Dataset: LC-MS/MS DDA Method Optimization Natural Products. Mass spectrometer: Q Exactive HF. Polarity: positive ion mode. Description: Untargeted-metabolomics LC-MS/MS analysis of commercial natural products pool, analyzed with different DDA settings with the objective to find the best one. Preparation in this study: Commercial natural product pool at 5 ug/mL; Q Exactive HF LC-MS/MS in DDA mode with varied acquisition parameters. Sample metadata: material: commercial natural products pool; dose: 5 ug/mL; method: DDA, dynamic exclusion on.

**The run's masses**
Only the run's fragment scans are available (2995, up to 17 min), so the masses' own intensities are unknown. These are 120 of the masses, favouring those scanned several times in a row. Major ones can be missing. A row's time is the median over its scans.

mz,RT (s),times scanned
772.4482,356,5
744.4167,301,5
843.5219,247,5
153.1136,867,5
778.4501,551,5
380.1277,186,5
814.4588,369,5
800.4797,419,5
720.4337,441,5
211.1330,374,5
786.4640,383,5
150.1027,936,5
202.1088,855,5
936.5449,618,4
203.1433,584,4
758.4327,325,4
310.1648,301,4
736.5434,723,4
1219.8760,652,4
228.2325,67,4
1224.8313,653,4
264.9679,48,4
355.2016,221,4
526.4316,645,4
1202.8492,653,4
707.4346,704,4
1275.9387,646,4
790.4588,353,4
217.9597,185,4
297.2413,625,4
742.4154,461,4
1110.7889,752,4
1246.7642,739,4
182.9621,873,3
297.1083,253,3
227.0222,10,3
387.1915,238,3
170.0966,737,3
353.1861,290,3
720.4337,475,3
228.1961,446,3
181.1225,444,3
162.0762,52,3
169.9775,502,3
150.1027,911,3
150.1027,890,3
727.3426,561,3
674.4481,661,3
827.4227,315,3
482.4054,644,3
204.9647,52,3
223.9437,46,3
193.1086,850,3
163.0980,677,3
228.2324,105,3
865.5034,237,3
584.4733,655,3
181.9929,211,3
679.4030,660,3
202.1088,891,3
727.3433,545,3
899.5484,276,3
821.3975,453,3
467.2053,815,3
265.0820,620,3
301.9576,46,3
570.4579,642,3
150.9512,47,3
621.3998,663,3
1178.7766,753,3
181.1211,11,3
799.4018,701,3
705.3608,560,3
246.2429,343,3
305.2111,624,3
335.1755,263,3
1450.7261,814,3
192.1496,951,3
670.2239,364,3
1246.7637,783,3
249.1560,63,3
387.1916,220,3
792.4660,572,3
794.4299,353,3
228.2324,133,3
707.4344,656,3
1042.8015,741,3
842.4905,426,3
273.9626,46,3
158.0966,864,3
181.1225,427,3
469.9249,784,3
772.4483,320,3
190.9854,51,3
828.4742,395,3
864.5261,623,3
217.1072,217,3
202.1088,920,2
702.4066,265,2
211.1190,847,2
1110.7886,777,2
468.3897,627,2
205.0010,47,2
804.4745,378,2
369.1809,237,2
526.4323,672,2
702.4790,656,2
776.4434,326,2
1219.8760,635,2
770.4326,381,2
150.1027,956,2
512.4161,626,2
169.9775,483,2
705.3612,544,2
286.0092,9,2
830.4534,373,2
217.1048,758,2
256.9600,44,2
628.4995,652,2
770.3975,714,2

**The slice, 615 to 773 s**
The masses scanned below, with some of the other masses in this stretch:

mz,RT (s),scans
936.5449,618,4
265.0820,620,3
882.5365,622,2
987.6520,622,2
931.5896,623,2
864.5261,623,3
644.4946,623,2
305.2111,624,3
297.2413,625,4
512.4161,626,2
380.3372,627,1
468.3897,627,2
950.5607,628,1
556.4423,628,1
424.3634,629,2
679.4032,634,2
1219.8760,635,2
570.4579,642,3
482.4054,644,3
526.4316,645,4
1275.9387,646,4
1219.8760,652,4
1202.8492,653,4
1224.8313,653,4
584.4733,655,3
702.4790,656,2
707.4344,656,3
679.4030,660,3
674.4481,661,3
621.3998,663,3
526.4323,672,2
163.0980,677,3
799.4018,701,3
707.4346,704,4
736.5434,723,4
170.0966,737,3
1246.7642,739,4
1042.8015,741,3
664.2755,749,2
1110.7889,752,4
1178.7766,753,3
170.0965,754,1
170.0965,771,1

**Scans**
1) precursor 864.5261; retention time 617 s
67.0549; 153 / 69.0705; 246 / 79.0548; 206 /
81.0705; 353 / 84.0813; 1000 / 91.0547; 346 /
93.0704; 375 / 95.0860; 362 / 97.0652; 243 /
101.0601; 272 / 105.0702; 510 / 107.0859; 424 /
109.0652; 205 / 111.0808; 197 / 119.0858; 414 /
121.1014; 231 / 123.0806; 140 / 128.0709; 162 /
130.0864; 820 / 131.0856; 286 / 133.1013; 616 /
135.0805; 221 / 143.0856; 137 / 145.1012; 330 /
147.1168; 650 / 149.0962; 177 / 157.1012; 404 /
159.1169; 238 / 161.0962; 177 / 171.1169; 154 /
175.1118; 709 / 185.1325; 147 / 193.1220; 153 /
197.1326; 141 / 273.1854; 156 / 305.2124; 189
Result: Ion formula probably C50H74NO11+.
Assigned peaks:
  m/z 67.0549 C5H7+
  m/z 69.0705 C5H9+
  m/z 79.0548 C6H7+
  m/z 81.0705 C6H9+
  m/z 84.0813 C5H10N+
  m/z 91.0547 C7H7+
  m/z 93.0704 C7H9+
  m/z 95.0860 C7H11+
  m/z 97.0652 C6H9O+
  m/z 101.0601 C5H9O2+
  m/z 105.0702 C8H9+
  m/z 107.0859 C8H11+
  m/z 109.0652 C7H9O+
  m/z 111.0808 C7H11O+
  m/z 119.0858 C9H11+
  m/z 121.1014 C9H13+
  m/z 123.0806 C8H11O+
  m/z 128.0709 C6H10NO2+
  m/z 130.0864 C6H12NO2+
  m/z 131.0856 C10H11+
  m/z 133.1013 C10H13+
  m/z 135.0805 C9H11O+
  m/z 143.0856 C11H11+
  m/z 145.1012 C11H13+
  m/z 147.1168 C11H15+
  m/z 149.0962 C10H13O+
  m/z 157.1012 C12H13+
  m/z 159.1169 C12H15+
  m/z 161.0962 C11H13O+
  m/z 171.1169 C13H15+
  m/z 175.1118 C12H15O+
  m/z 185.1325 C14H17+
  m/z 193.1220 C12H17O2+
  m/z 197.1326 C15H17+
  m/z 273.1854 C18H25O2+
  m/z 305.2124 C19H29O3+
Candidates for C50H77NO13 [M+H-2H2O]+, with the chance of each:
  COC1CC(CC(C)C2CC(=O)C(C)C=C(C)C(O)C(OC)C(=O)C(C)CC(C)C=CC=CC=C(C)C(O)CC3CCC(C)C(O)(O3)C(=O)C(=O)N3CCCCC3C(=O)O2)CCC1O (17%)
  41-O-demethylrapamycin, COC1CC2CCC(C)C(O)(O2)C(=O)C(=O)N2CCCCC2C(=O)OC(C(C)CC2CCC(O)C(O)C2)CC(=O)C(C)C=C(C)C(O)C(OC)C(=O)C(C)CC(C)C=CC=CC=C1C (3%)
  something else (80%)

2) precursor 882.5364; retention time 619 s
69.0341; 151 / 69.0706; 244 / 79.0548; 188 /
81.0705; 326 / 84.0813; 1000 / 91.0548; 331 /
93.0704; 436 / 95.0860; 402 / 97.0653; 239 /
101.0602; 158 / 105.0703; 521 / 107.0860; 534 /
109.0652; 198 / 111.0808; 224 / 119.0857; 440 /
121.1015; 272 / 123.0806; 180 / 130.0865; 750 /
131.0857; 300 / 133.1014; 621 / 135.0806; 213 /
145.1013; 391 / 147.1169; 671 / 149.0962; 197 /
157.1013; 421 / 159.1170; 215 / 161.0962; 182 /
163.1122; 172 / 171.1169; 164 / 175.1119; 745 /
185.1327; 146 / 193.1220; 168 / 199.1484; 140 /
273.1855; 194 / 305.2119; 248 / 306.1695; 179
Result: Ion formula probably C50H76NO12+.
Assigned peaks:
  m/z 69.0341 C4H5O+
  m/z 69.0706 C5H9+
  m/z 79.0548 C6H7+
  m/z 81.0705 C6H9+
  m/z 84.0813 C5H10N+
  m/z 91.0548 C7H7+
  m/z 93.0704 C7H9+
  m/z 95.0860 C7H11+
  m/z 97.0653 C6H9O+
  m/z 101.0602 C5H9O2+
  m/z 105.0703 C8H9+
  m/z 107.0860 C8H11+
  m/z 109.0652 C7H9O+
  m/z 111.0808 C7H11O+
  m/z 119.0857 C9H11+
  m/z 121.1015 C9H13+
  m/z 123.0806 C8H11O+
  m/z 130.0865 C6H12NO2+
  m/z 131.0857 C10H11+
  m/z 133.1014 C10H13+
  m/z 135.0806 C9H11O+
  m/z 145.1013 C11H13+
  m/z 147.1169 C11H15+
  m/z 149.0962 C10H13O+
  m/z 157.1013 C12H13+
  m/z 159.1170 C12H15+
  m/z 161.0962 C11H13O+
  m/z 163.1122 C11H15O+
  m/z 171.1169 C13H15+
  m/z 175.1119 C12H15O+
  m/z 185.1327 C14H17+
  m/z 193.1220 C12H17O2+
  m/z 199.1484 C15H19+
  m/z 273.1855 C18H25O2+
  m/z 305.2119 C19H29O3+
  m/z 306.1695 C17H24NO4+
Candidates, with the chance of each:
  COC1CC(CC(C)C2CC(=O)C(C)=CC(C)C(O)C(OC)C(=O)C(C)CC(C)C=CC=CC=C(C)C(O)CC3CCC(C)C(O)(O3)C(=O)C(=O)N3CCCCC3C(=O)O2)CCC1O as [M+H-H2O]+ (18%)
  COC1CC(CC(C)C2CC(=O)C(C)C=C(C)C(O)C(OC)C(=O)C(C)CC(C)C=CC=CC=C(C)C=CC3CCC(C)C(O)(O3)C(=O)C(=O)N3CCCCC3C(=O)O2)CCC1O as [M+H]+ (5%)
  41-O-demethylrapamycin, COC1CC2CCC(C)C(O)(O2)C(=O)C(=O)N2CCCCC2C(=O)OC(C(C)CC2CCC(O)C(O)C2)CC(=O)C(C)C=C(C)C(O)C(OC)C(=O)C(C)CC(C)C=CC=CC=C1C as [M+H-H2O]+ (3%)
  something else (74%)

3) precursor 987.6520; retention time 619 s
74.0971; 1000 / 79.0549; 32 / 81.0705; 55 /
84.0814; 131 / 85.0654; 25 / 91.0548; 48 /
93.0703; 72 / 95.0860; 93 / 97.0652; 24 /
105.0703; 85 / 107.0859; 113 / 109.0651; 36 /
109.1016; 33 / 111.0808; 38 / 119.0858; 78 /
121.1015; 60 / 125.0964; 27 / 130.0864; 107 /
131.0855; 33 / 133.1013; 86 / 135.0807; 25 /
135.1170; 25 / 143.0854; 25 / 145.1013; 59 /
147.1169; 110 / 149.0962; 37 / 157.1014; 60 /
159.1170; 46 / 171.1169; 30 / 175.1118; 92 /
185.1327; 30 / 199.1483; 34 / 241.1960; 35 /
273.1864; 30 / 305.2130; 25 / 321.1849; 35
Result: [M+NH4]+ of C55H87NO13; a weak lead is CCOC1CCC(CC(C)C2CC(=O)C(C)C=C(C)C(OCC)C(OC)C(=O)C(C)CC(C)C=CC=CC=C(C)C(OC)CC3CCC(C)C(O)(O3)C(=O)C(=O)N3CCCCC3C(=O)O2)CC1OC or something close to it.
Assigned peaks:
  m/z 74.0971 C4H12N+
  m/z 81.0705 C6H9+
  m/z 84.0814 C5H10N+
  m/z 91.0548 C7H7+
  m/z 93.0703 C7H9+
  m/z 95.0860 C7H11+
  m/z 105.0703 C8H9+
  m/z 107.0859 C8H11+
  m/z 119.0858 C9H11+
  m/z 121.1015 C9H13+
  m/z 130.0864 C6H12NO2+
  m/z 133.1013 C10H13+
  m/z 145.1013 C11H13+
  m/z 147.1169 C11H15+
  m/z 157.1014 C12H13+
  m/z 159.1170 C12H15+
  m/z 175.1118 C12H15O+
Candidates for C55H87NO13 [M+NH4]+, with the chance of each:
  CCCCOC1CCC(CC(C)C2CC(=O)C(C)C=C(C)C(O)C(OC)C(=O)C(C)CC(C)C=CC=CC=C(C)C(OC)CC3CCC(C)C(O)(O3)C(=O)C(=O)N3CCCCC3C(=O)O2)CC1OC (6%)
  CCOC1CCC(CC(C)C2CC(=O)C(C)C=C(C)C(OCC)C(OC)C(=O)C(C)CC(C)C=CC=CC=C(C)C(OC)CC3CCC(C)C(O)(O3)C(=O)C(=O)N3CCCCC3C(=O)O2)CC1OC (6%)
  C=C1C(C)CC(C)C=CC=CC=C(C)C(OC)CC2CCC(C)C(O)(O2)C(=O)C(=O)N2CCCCC2C(=O)OC(C(C)CC2CCC(OCCOC)C(OC)C2)CC(=O)C(C)C=C(C)C(O)C1OC (5%)
  CCCOC1CCC(CC(C)C2CC(=O)C(C)C=C(C)C(OC)C(OC)C(=O)C(C)CC(C)C=CC=CC=C(C)C(OC)CC3CCC(C)C(O)(O3)C(=O)C(=O)N3CCCCC3C(=O)O2)CC1OC (4%)
  something else (79%)

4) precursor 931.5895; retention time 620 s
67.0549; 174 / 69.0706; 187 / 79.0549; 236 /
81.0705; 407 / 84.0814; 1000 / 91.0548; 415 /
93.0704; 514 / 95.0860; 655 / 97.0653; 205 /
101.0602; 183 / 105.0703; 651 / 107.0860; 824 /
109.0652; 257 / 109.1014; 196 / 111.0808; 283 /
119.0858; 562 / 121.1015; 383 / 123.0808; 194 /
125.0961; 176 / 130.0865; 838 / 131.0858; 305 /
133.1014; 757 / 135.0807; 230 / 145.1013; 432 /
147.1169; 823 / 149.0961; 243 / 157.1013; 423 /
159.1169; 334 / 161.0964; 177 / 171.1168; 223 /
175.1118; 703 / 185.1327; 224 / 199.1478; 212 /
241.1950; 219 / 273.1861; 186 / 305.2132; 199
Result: [M+NH4]+ of C51H79NO13, probably Rapamycin, COC1CC2CCC(C)C(O)(O2)C(=O)C(=O)N2CCCCC2C(=O)OC(C(C)CC2CCC(O)C(OC)C2)CC(=O)C(C)C=C(C)C(O)C(OC)C(=O)C(C)CC(C)C=CC=CC=C1C.
Assigned peaks:
  m/z 67.0549 C5H7+
  m/z 69.0706 C5H9+
  m/z 79.0549 C6H7+
  m/z 81.0705 C6H9+
  m/z 84.0814 C5H10N+ tetrahydropyridinium (piperidine type)
  m/z 91.0548 C7H7+
  m/z 93.0704 C7H9+
  m/z 95.0860 C7H11+
  m/z 97.0653 C6H9O+
  m/z 101.0602 C5H9O2+
  m/z 105.0703 C8H9+
  m/z 107.0860 C8H11+
  m/z 109.0652 C7H9O+
  m/z 109.1014 C8H13+
  m/z 111.0808 C7H11O+
  m/z 119.0858 C9H11+
  m/z 121.1015 C9H13+
  m/z 123.0808 C8H11O+
  m/z 125.0961 C8H13O+
  m/z 130.0865 C6H12NO2+
  m/z 131.0858 C10H11+
  m/z 133.1014 C10H13+
  m/z 135.0807 C9H11O+
  m/z 145.1013 C11H13+
  m/z 147.1169 C11H15+
  m/z 149.0961 C10H13O+
  m/z 157.1013 C12H13+
  m/z 159.1169 C12H15+
  m/z 161.0964 C11H13O+
  m/z 171.1168 C13H15+
  m/z 175.1118 C12H15O+
  m/z 185.1327 C14H17+
  m/z 199.1478 C15H19+
  m/z 241.1950 C18H25+
  m/z 273.1861 C18H25O2+
Candidates for C51H79NO13 [M+NH4]+, with the chance of each:
  Rapamycin, COC1CC2CCC(C)C(O)(O2)C(=O)C(=O)N2CCCCC2C(=O)OC(C(C)CC2CCC(O)C(OC)C2)CC(=O)C(C)C=C(C)C(O)C(OC)C(=O)C(C)CC(C)C=CC=CC=C1C (78%)
  Seco Rapamycin, COC(CC1CCC(C)C(O)(C(=O)C(=O)N2CCCCC2C(=O)O)O1)C(C)=CC=CC=CC(C)CC(C)C(=O)C(OC)C(O)C(C)=CC(C)C(=O)C=CC(C)CC1CCC(O)C(OC)C1 (4%)
  something else (18%)

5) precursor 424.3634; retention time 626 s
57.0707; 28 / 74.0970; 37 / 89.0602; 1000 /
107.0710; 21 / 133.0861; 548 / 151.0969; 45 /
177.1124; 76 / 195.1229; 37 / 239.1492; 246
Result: [M+NH4]+ of C22H46O6; probably Laureth-5, CCCCCCCCCCCCOCCOCCOCCOCCOCCO or a near isomer.
Assigned peaks:
  m/z 151.0969 C6H15O4+
  m/z 239.1492 C10H23O6+
Candidates for C22H46O6 [M+NH4]+, with the chance of each:
  Laureth-5, CCCCCCCCCCCCOCCOCCOCCOCCOCCO (49%)
  CCCCCCCCCCC(C)OCCOCCOCCOCCOCCO (17%)
  CCCCCCCCCC(CC)OCCOCCOCCOCCOCCO (9%)
  CCCCCCCC(CCCC)OCCOCCOCCOCCOCCO (4%)
  something else (21%)

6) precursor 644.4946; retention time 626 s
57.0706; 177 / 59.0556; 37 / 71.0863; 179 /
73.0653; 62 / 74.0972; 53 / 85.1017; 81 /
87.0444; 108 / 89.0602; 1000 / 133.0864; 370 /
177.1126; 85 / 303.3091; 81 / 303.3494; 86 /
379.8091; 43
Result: [M+NH4]+ of C32H66O11; a weak lead is CCCCCCCCCCCCOCCOCCOCCOCCOCCOCCOCCOCCOCCOCCO or something close to it. Likely class: Organooxygen compounds.
Assigned peaks:
  m/z 57.0706 C4H9+
  m/z 71.0863 C5H11+
  m/z 73.0653 C4H9O+
  m/z 85.1017 C6H13+
  m/z 87.0444 C4H7O2+
  m/z 89.0602 C4H9O2+
  m/z 133.0864 C6H13O3+
  m/z 177.1126 C8H17O4+

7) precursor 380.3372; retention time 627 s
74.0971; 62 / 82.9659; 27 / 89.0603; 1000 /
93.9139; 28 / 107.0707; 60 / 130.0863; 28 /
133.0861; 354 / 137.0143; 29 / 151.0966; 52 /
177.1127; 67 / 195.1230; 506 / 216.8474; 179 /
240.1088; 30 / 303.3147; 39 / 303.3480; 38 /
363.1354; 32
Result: [M+NH4]+ of C20H42O5; a weak lead is 3,6,9,12-Tetraoxatetracosan-1-ol, CCCCCCCCCCCCOCCOCCOCCOCCO or something close to it. Likely class: Organooxygen compounds.
Assigned peaks:
  m/z 107.0707 C4H11O3+
  m/z 151.0966 C6H15O4+
  m/z 195.1230 C8H19O5+

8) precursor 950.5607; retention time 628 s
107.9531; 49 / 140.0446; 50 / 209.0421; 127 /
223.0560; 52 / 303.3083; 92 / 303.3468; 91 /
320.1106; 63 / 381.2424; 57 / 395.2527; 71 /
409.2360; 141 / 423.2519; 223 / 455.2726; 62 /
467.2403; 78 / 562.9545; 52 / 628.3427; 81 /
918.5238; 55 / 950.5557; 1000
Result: Ion C52H81NNaO13+, likely [M+Na]+ of C52H81NO13; structure open. A better scan would help confirm this.
Assigned peaks:
  m/z 209.0421 C8H10NaO5+
  m/z 320.1106 C14H19NNaO6+
  m/z 381.2424 C25H33O3+
  m/z 409.2360 C24H34NaO4+
  m/z 423.2519 C25H36NaO4+
  m/z 467.2403 C26H36NaO6+
  m/z 628.3427 C30H53NaO12+•
  m/z 950.5557 precursor
Candidates for C52H81NO13 [M+Na]+, with the chance of each:
  COC1CC2CCC(C)C(O)(O2)C(=O)C(=O)N2CCCCC2C(=O)OC(C(C)CC2CCC(O)C(OC)C2)CC(=O)C(C)C=C(C)C(O)C(OC)C(=O)C(C)C(C)C(C)C=CC=CC=C1C (11%)
  COC1CC2CCC(C)C(O)(O2)C(=O)C(=O)N2CCCCC2C(=O)OC(C(C)CC2CCC(O)C(OC)C2)CC(=O)C(C)=CC(C)C(O)C(OC)C(=O)C(C)CCC(C)C=CC=CC=C1C (8%)
  C49-methyl rapamycin, CCOC1CC2CCC(C)C(O)(O2)C(=O)C(=O)N2CCCCC2C(=O)OC(C(C)CC2CCC(O)C(OC)C2)CC(=O)C(C)C=C(C)C(O)C(OC)C(=O)C(C)CC(C)C=CC=CC=C1C (7%)
  COC1CC2CCC(C)C(O)(O2)C(=O)C(=O)N2CCCCC2(C)C(=O)OC(C(C)CC2CCC(O)C(OC)C2)CC(=O)C(C)=CC(C)C(O)C(OC)C(=O)C(C)CC(C)C=CC=CC=C1C (6%)
  COC1CC2CCC(C)C(O)(O2)C(=O)C(=O)N2CCCCC2(C)C(=O)OC(C(C)CC2CCC(O)C(OC)C2)CC(=O)C(C)C=C(C)C(O)C(OC)C(=O)C(C)CC(C)C=CC=CC=C1C (6%)
  something else (62%)

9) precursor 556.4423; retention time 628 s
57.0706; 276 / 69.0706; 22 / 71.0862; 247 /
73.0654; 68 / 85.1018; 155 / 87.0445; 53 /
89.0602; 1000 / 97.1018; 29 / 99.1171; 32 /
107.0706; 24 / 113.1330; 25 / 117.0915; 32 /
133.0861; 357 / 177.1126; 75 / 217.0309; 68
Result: [M+NH4]+ of C28H58O9; probably Octaethylene glycol monododecyl ether, CCCCCCCCCCCCOCCOCCOCCOCCOCCOCCOCCOCCO or a near isomer. Likely class: Organooxygen compounds.
Assigned peaks:
  m/z 57.0706 C4H9+
  m/z 71.0862 C5H11+
  m/z 73.0654 C4H9O+
  m/z 85.1018 C6H13+
  m/z 87.0445 C4H7O2+
  m/z 89.0602 C4H9O2+
  m/z 133.0861 C6H13O3+
  m/z 177.1126 C8H17O4+

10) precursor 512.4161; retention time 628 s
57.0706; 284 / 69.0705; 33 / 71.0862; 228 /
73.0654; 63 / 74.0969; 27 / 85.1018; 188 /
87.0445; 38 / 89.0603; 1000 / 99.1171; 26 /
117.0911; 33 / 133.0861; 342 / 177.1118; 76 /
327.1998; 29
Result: [M+NH4]+ of C26H54O8; a weak lead is Dodecylheptaglycol, CCCCCCCCCCCCOCCOCCOCCOCCOCCOCCOCCO or something close to it.
Assigned peaks:
  m/z 57.0706 C4H9+
  m/z 71.0862 C5H11+
  m/z 73.0654 C4H9O+
  m/z 85.1018 C6H13+
  m/z 89.0603 C4H9O2+
  m/z 133.0861 C6H13O3+
  m/z 177.1118 C8H17O4+

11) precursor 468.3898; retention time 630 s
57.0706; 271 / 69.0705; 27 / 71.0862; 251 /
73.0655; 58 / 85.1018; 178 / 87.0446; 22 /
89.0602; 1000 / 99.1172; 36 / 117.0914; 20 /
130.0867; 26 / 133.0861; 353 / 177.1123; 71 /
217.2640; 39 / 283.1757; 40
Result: [M+NH4]+ of C24H50O7; a weak lead is Hexaethylene glycol monododecyl ether, CCCCCCCCCCCCOCCOCCOCCOCCOCCOCCO or something close to it. Likely class: Organooxygen compounds.
Assigned peaks:
  m/z 57.0706 C4H9+
  m/z 71.0862 C5H11+
  m/z 73.0655 C4H9O+
  m/z 85.1018 C6H13+

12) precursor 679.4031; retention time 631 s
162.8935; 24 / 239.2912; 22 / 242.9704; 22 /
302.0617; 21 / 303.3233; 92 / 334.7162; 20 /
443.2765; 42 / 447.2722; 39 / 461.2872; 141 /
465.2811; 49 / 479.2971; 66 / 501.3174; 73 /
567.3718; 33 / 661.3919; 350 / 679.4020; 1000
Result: Ion C35H60NaO11+, likely [M+Na]+ of C35H60O11; structure open.
Assigned peaks:
  m/z 443.2765 C25H40NaO5+
  m/z 447.2722 C24H40NaO6+
  m/z 461.2872 C25H42NaO6+
  m/z 661.3919 C35H58NaO10+
  m/z 679.4020 precursor
Candidates for C35H60O11 [M+Na]+, with the chance of each:
  CCC1(C2OC(C3OC(O)(CO)C(C)CC3C)CC2C)CCC(C2(C)CCC3(CC(O)C(C)C(C(C)C(O)C(C)C(=O)O)O3)O2)O1 (13%)
  2-Demethylmonensin A, CCC1(C2OC(C3OC(O)(CO)C(C)CC3C)CC2C)CCC(C2(C)CCC3(CC(O)C(C)C(C(C)C(CC(=O)O)OC)O3)O2)O1 (10%)
  Monensin B, COC(C(C)C(=O)O)C(C)C1OC2(CCC(C)(C3CCC(C)(C4OC(C5OC(O)(CO)C(C)CC5C)CC4C)O3)O2)CC(O)C1C (9%)
  something else (68%)

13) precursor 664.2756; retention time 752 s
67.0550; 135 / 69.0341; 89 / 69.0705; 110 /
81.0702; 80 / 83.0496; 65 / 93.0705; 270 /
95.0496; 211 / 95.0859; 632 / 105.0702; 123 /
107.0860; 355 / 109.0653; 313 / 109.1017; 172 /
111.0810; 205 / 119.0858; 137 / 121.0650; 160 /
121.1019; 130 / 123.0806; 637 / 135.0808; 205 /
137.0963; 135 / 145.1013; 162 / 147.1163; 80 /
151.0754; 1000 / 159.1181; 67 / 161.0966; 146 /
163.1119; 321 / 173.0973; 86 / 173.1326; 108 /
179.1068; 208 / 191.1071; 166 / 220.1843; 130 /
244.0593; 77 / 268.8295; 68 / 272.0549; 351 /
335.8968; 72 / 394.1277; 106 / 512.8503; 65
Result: The ion is C36H42NO11+.
Assigned peaks:
  m/z 67.0550 C5H7+
  m/z 69.0341 C4H5O+
  m/z 69.0705 C5H9+
  m/z 81.0702 C6H9+
  m/z 83.0496 C5H7O+
  m/z 93.0705 C7H9+
  m/z 95.0496 C6H7O+
  m/z 95.0859 C7H11+
  m/z 105.0702 C8H9+
  m/z 107.0860 C8H11+
  m/z 109.0653 C7H9O+
  m/z 109.1017 C8H13+
  m/z 111.0810 C7H11O+
  m/z 119.0858 C9H11+
  m/z 121.0650 C8H9O+
  m/z 121.1019 C9H13+
  m/z 123.0806 C8H11O+
  m/z 135.0808 C9H11O+
  m/z 137.0963 C9H13O+
  m/z 145.1013 C11H13+
  m/z 147.1163 C11H15+
  m/z 151.0754 C9H11O2+
  m/z 161.0966 C11H13O+
  m/z 163.1119 C11H15O+
  m/z 173.1326 C13H17+
  m/z 179.1068 C11H15O2+
  m/z 191.1071 C12H15O2+
  m/z 272.0549 C14H10NO5+

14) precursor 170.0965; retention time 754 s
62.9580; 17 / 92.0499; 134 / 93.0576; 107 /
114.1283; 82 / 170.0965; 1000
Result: The ion is C12H12N+.
Assigned peaks:
  m/z 92.0499 C6H6N+
  m/z 93.0576 C6H7N+•
  m/z 170.0965 precursor

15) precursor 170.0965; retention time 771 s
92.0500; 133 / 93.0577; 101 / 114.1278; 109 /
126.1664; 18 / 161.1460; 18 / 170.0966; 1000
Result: The ion is C12H12N+.
Assigned peaks:
  m/z 92.0500 C6H6N+
  m/z 93.0577 C6H7N+•
  m/z 170.0966 precursor

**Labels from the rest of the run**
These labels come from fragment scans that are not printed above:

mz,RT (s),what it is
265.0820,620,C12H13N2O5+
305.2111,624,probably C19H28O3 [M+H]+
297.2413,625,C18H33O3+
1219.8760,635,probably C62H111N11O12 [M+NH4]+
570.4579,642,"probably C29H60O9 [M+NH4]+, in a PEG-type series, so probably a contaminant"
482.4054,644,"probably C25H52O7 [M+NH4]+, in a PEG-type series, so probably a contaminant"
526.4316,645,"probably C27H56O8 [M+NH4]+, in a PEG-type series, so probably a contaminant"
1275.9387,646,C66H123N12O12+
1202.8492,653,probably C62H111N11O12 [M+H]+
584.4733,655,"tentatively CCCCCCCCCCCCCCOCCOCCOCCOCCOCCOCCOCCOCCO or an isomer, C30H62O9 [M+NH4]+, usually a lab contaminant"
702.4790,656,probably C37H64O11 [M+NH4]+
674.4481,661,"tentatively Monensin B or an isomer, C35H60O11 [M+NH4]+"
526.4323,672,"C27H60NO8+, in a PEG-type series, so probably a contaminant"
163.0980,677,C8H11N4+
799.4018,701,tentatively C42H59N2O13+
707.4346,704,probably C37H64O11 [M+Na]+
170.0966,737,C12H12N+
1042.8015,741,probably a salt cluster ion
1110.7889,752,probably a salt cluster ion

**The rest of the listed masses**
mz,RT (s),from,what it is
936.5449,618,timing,probably [M+Na]+ of the molecule that gives 931.5896 (likely Rapamycin)
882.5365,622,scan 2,tentatively C50H76NO12+
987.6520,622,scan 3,"tentatively CCOC1CCC(CC(C)C2CC(=O)C(C)C=C(C)C(OCC)C(OC)C(=O)C(C)CC(C)C=CC=CC=C(C)C(OC)CC3CCC(C)C(O)(O3)C(=O)C(=O)N3CCCCC3C(=O)O2)CC1OC or an isomer, C55H87NO13 [M+NH4]+"
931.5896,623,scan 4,"likely Rapamycin, C51H79NO13 [M+NH4]+"
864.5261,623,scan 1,tentatively C50H74NO11+
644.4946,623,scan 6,"tentatively CCCCCCCCCCCCOCCOCCOCCOCCOCCOCCOCCOCCOCCOCCO or an isomer, C32H66O11 [M+NH4]+, usually a lab contaminant"
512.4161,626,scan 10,"tentatively Dodecylheptaglycol or an isomer, C26H54O8 [M+NH4]+, usually a lab contaminant"
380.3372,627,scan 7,"tentatively 3,6,9,12-Tetraoxatetracosan-1-ol or an isomer, C20H42O5 [M+NH4]+, usually a lab contaminant"
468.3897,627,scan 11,"tentatively Hexaethylene glycol monododecyl ether or an isomer, C24H50O7 [M+NH4]+, usually a lab contaminant"
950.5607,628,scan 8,probably C52H81NO13 [M+Na]+
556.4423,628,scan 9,"likely Octaethylene glycol monododecyl ether or an isomer, C28H58O9 [M+NH4]+, usually a lab contaminant"
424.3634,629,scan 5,"likely Laureth-5 or an isomer, C22H46O6 [M+NH4]+, usually a lab contaminant"
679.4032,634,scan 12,probably C35H60O11 [M+Na]+
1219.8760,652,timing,probably [M+NH4]+ of the molecule that gives 1202.8492 (C62H111N11O12)
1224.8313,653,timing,probably [M+Na]+ of the molecule that gives 1202.8492 (C62H111N11O12)
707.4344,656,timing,probably [M+Na]+ of the molecule that gives 702.4790 (C37H64O11)
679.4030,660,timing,probably [M+Na]+ of the molecule that gives 674.4481 (tentatively Monensin B or an isomer)
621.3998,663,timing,probably [M+H-2H2O]+ of the molecule that gives 674.4481 (tentatively Monensin B or an isomer)
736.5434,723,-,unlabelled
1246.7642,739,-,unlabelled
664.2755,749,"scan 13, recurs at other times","C36H42NO11+ (perhaps background, or a peak's tail)"
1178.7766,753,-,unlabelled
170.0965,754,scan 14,C12H12N+
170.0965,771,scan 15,C12H12N+

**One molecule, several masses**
- At 623 s, 2 masses probably come from one molecule, likely Rapamycin (C51H79NO13): 931.5896 [M+NH4]+ and 936.5449 [M+Na]+.
- At 653 s, 3 masses probably come from one molecule, C62H111N11O12: 1202.8492 [M+H]+, 1224.8313 [M+Na]+ and 1219.8760 [M+NH4]+.
- At 656 s, 2 masses probably come from one molecule, C37H64O11: 702.4790 [M+NH4]+ and 707.4344 [M+Na]+.
- At 661 s, 3 masses probably come from one molecule, tentatively Monensin B or an isomer (C35H60O11): 674.4481 [M+NH4]+, 679.4030 [M+Na]+ and 621.3998 [M+H-2H2O]+.